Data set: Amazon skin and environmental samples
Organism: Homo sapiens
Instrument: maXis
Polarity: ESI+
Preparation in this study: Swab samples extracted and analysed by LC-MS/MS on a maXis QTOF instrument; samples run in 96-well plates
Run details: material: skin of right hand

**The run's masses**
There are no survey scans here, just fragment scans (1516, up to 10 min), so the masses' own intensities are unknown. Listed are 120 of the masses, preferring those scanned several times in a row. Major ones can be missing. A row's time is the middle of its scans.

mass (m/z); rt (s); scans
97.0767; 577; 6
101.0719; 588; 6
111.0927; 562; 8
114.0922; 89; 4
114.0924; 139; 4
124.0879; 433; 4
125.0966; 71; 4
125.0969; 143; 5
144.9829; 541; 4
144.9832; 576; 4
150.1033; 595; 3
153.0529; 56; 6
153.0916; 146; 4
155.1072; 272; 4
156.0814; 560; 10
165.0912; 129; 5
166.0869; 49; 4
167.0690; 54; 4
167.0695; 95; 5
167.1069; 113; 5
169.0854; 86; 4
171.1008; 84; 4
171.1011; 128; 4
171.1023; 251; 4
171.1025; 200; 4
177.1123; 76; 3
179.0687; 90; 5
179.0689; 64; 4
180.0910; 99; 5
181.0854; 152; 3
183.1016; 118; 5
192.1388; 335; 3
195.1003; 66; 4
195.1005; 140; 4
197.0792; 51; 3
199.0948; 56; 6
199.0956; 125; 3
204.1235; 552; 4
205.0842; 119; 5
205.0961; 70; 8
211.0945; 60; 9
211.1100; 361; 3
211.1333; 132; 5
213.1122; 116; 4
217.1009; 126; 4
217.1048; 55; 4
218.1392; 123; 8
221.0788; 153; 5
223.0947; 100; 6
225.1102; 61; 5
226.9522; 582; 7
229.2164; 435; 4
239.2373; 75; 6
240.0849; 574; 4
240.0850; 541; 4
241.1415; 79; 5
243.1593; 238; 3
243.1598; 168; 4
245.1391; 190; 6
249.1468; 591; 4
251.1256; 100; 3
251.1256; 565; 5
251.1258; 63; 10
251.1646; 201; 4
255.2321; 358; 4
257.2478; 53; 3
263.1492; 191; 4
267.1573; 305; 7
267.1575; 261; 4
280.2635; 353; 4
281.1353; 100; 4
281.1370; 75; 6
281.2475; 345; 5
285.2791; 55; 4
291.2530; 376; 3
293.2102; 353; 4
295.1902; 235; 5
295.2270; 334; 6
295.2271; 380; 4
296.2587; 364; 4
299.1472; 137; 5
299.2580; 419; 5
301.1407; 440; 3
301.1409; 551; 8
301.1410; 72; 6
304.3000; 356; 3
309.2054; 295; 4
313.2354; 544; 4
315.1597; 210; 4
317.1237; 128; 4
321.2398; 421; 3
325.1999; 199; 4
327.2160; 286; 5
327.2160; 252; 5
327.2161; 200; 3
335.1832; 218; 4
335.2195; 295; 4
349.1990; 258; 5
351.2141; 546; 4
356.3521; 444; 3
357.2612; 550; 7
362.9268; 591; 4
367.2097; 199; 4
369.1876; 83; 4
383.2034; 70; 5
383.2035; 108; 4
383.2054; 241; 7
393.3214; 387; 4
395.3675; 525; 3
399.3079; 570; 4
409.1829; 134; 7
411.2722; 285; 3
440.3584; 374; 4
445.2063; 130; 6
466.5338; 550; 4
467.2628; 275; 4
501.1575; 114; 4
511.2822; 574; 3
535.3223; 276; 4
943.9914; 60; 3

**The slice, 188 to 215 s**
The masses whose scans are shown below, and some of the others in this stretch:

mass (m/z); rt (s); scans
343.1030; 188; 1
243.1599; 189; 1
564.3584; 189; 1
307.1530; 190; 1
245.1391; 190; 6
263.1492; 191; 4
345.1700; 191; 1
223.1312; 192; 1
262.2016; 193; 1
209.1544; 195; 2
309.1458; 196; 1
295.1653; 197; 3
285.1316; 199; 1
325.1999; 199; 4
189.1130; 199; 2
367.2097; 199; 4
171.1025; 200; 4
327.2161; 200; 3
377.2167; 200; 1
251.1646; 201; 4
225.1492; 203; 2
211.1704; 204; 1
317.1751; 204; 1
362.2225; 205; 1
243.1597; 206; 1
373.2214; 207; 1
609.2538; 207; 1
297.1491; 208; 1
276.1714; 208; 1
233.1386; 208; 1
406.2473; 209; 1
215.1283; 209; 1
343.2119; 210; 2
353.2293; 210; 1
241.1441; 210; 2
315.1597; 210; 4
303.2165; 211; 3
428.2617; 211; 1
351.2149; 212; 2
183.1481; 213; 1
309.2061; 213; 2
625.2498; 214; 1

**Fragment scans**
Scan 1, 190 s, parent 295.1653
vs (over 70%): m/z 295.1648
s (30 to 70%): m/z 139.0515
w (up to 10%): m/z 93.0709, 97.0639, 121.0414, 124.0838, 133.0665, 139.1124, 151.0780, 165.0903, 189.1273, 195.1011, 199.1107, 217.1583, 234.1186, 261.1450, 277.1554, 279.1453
Best ion formula, uncertain: C15H23N2O4+.

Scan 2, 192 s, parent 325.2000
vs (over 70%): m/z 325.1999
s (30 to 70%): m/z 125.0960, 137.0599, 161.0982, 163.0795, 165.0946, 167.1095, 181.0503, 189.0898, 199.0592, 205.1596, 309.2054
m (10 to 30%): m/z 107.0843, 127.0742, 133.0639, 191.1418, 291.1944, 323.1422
Best ion formula, uncertain: C18H29O5+. A better scan would help confirm this.

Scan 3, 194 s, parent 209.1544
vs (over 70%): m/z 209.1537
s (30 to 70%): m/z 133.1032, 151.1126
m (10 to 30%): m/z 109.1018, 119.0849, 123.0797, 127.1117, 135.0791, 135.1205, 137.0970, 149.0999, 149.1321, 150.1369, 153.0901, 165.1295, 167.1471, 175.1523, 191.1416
The ion is C13H21O2+.

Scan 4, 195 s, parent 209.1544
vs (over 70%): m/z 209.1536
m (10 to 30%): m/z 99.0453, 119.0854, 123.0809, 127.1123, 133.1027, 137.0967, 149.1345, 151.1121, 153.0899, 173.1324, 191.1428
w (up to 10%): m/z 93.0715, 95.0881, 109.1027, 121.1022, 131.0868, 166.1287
The ion is C13H21O2+. A better scan would help confirm this.

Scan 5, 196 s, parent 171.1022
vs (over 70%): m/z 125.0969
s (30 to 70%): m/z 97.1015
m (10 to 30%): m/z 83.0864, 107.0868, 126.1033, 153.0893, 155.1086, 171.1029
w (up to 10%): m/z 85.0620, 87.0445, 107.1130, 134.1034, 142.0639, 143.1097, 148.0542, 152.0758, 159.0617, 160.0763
The ion is C9H15O3+. A better scan would help confirm this.
Peak formulas, by exact mass:
  83.0864 C6H11+ loss of C3H4O3
  87.0445 C4H7O2+ loss of C5H8O
  97.1015 C7H13+ loss of C2H2O3
  125.0969 C8H13O+ loss of CH2O2
  171.1029 C9H15O3+ precursor

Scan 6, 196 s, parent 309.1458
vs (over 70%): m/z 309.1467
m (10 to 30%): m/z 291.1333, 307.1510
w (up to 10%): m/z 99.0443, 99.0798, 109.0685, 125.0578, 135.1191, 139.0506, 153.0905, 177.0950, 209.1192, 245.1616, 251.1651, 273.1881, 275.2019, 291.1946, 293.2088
Best ion formula, uncertain: C15H21N2O5+. This spectrum alone may not be enough to confirm it.

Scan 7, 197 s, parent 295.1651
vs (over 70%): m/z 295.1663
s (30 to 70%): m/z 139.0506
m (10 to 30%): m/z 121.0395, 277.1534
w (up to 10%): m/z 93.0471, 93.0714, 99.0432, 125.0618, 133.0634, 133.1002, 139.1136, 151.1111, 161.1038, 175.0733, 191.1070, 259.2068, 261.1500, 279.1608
C15H23N2O4+; most likely C15H22N2O4 as [M+H]+. No structure assigned.
Peak formulas, by exact mass:
  99.0432 C5H7O2+
  121.0395 C6H5N2O+
  133.1002 C10H13+
  139.0506 C6H7N2O2+
  151.1111 C10H15O+
  191.1070 C12H15O2+
  277.1534 C15H21N2O3+ loss of H2O
  295.1663 C15H23N2O4+ precursor

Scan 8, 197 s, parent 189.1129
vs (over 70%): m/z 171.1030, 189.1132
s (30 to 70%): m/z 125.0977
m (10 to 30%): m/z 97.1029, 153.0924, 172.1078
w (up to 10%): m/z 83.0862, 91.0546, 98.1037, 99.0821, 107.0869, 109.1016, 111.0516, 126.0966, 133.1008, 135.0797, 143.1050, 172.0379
The ion is C9H17O4+. A better scan would help confirm this.

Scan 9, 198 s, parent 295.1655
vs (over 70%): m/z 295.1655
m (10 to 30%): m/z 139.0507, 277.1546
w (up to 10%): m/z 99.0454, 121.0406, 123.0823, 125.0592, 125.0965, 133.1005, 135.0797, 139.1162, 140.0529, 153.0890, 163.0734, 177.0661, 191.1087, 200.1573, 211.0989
C15H23N2O4+; most likely C15H22N2O4 as [M+H]+. No structure assigned.
Peak formulas, by exact mass:
  121.0406 C6H5N2O+
  125.0592 C7H9O2+
  125.0965 C8H13O+
  133.1005 C10H13+
  135.0797 C9H11O+
  139.0507 C6H7N2O2+
  177.0661 C9H9N2O2+
  277.1546 C15H21N2O3+ loss of H2O
  295.1655 C15H23N2O4+ precursor

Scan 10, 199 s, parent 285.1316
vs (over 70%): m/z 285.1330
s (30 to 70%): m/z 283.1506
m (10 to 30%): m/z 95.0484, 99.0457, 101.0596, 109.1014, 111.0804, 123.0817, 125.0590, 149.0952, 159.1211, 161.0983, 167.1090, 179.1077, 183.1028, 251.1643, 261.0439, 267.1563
Low-mass fragments fit 109.1014 C8H13+.

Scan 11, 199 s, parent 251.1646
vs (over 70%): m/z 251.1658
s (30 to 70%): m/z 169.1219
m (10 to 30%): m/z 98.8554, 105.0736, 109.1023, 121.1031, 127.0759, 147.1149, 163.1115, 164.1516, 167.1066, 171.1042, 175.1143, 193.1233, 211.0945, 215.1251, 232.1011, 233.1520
The ion is C15H23O3+.

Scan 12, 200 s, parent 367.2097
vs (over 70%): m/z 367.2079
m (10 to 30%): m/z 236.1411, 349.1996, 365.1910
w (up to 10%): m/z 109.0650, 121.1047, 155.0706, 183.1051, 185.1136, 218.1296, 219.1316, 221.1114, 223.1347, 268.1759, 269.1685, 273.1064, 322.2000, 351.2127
Neutral losses: H2O to 349.1996. Low-mass fragments fit 155.0706 C8H11O3+.

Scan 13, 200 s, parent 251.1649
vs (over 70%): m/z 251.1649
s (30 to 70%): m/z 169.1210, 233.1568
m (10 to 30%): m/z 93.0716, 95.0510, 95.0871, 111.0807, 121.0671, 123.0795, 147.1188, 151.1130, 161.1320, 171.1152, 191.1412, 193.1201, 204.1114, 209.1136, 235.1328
The ion is C15H23O3+. A better scan would help confirm this.

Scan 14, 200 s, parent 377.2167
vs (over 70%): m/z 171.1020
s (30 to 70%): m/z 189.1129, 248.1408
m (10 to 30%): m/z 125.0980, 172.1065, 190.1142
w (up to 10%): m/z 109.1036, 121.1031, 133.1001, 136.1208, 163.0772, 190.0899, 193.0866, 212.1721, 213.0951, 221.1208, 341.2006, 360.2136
Best ion formula, uncertain: C18H33O8+.
Peak formulas, by exact mass:
  133.1001 C10H13+
  171.1020 C9H15O3+
  189.1129 C9H17O4+
  193.0866 C11H13O3+
  248.1408 C15H20O3+•

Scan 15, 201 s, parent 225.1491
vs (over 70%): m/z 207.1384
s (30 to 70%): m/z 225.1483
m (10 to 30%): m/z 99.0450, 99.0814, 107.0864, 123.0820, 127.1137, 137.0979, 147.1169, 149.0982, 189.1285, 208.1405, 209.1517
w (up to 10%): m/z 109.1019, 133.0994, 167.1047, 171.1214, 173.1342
The ion is C13H21O3+. A better scan would help confirm this.
Peak formulas, by exact mass:
  99.0450 C5H7O2+
  99.0814 C6H11O+
  107.0864 C8H11+
  109.1019 C8H13+
  147.1169 C11H15+ loss of C2H6O3
  189.1285 C13H17O+ loss of 2 H2O
  207.1384 C13H19O2+ loss of H2O
  225.1483 C13H21O3+ precursor

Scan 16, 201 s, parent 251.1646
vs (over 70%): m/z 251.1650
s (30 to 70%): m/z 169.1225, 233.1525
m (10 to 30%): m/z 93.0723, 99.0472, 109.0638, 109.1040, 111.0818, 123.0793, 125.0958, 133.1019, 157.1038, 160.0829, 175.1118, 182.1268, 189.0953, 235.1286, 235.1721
The ion is C15H23O3+.

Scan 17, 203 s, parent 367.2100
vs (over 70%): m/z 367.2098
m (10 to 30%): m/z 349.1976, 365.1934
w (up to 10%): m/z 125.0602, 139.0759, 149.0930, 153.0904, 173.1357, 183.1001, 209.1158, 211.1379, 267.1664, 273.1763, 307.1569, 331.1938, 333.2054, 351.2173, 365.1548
Best ion formula, uncertain: C18H32NaO6+. Another ion of the same compound would help confirm this.

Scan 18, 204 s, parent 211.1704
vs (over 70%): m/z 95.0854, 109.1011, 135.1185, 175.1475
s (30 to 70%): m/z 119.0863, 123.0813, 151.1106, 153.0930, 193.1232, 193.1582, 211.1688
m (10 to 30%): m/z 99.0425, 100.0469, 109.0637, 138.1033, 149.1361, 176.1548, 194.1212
The ion is C13H23O2+. A better scan would help confirm this.

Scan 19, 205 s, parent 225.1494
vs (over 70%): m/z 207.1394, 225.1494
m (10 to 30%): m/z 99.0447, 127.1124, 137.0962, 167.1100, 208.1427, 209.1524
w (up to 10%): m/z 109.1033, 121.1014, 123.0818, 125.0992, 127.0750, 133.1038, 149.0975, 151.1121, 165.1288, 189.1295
The ion is C13H21O3+. A better scan would help confirm this.

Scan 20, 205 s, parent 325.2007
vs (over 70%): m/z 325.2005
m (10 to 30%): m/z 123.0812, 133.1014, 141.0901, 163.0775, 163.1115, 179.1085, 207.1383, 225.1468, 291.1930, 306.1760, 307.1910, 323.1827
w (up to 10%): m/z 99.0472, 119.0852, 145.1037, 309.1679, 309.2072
Best ion formula, uncertain: C18H29O5+.

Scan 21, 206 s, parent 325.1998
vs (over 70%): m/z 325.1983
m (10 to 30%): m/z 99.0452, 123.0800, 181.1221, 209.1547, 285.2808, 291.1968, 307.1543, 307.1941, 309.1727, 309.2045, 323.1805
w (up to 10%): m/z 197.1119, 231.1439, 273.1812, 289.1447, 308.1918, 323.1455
Unassigned.

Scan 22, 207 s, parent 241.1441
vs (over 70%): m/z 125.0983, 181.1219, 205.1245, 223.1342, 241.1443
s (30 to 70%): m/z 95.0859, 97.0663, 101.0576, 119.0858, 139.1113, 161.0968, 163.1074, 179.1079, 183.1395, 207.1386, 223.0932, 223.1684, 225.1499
Best ion formula, uncertain: C13H21O4+.

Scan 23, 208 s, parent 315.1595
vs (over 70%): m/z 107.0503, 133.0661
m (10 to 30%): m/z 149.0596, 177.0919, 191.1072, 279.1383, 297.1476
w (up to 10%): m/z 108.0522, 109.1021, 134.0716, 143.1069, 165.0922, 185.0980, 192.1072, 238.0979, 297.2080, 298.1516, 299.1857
The ion is C19H23O4+. A better scan would help confirm this.

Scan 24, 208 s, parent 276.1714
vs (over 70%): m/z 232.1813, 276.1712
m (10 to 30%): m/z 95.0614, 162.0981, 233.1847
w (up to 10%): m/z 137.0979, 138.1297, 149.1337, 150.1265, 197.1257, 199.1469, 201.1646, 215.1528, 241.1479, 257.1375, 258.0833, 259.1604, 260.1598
Best ion formula, uncertain: C15H22N3O2+.
Peak formulas, by exact mass:
  95.0614 C5H7N2+
  232.1813 C14H22N3+ loss of CO2
  276.1712 C15H22N3O2+ precursor

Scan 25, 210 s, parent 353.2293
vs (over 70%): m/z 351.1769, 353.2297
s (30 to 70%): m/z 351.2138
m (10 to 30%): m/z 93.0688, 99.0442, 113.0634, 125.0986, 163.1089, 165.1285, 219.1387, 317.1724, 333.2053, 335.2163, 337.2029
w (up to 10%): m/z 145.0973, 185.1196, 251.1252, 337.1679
Unknown.

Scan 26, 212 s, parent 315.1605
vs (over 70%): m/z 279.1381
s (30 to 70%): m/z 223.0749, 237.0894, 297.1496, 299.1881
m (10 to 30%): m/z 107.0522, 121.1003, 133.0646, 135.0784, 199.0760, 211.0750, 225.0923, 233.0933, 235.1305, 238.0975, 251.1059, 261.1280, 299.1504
The ion is C19H23O4+.

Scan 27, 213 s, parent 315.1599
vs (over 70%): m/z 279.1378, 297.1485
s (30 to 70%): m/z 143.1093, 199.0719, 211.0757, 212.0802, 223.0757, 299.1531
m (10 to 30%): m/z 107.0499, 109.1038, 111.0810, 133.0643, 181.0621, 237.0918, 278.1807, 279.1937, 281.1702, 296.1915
C19H23O4+; most likely C19H22O4 as [M+H]+. No structure assigned. Much of the strong signal is not assigned to this ion.

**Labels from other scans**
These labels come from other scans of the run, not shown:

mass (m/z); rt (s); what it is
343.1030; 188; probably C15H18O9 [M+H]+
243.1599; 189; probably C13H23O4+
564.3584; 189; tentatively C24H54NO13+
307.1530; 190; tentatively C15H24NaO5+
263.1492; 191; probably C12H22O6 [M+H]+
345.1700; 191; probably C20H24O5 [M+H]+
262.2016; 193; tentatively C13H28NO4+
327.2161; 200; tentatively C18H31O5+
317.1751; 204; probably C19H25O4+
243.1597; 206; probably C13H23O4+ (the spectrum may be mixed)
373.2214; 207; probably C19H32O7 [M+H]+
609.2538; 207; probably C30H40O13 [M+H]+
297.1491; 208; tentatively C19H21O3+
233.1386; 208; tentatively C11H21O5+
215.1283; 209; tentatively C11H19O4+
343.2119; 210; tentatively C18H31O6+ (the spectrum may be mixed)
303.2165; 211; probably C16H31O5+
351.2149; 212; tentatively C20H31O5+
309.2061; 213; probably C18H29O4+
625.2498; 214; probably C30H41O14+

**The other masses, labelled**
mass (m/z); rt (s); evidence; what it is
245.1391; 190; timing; probably [M+H-H2O]+ of the molecule that gives 263.1492 (C12H22O6)
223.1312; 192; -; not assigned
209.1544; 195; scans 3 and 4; probably C13H21O2+
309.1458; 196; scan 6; tentatively C15H21N2O5+
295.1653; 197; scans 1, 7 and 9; probably C15H22N2O4 [M+H]+
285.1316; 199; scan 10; not assigned
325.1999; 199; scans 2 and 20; tentatively C18H29O5+
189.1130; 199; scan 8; probably C9H17O4+
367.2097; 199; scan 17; tentatively C18H32NaO6+
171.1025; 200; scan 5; probably C9H15O3+
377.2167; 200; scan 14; tentatively C18H33O8+
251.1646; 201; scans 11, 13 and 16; probably C15H23O3+
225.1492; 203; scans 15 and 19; probably C13H21O3+
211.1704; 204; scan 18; probably C13H23O2+
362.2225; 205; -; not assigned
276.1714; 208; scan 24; tentatively C15H22N3O2+
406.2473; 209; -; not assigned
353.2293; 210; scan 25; not assigned
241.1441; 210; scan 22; tentatively C13H21O4+
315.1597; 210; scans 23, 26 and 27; probably C19H22O4 [M+H]+ (the spectrum may be mixed)
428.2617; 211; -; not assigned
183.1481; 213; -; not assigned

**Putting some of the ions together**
- At 191 s, 2 masses probably come from one molecule, C12H22O6: 263.1492 [M+H]+ and 245.1391 [M+H-H2O]+.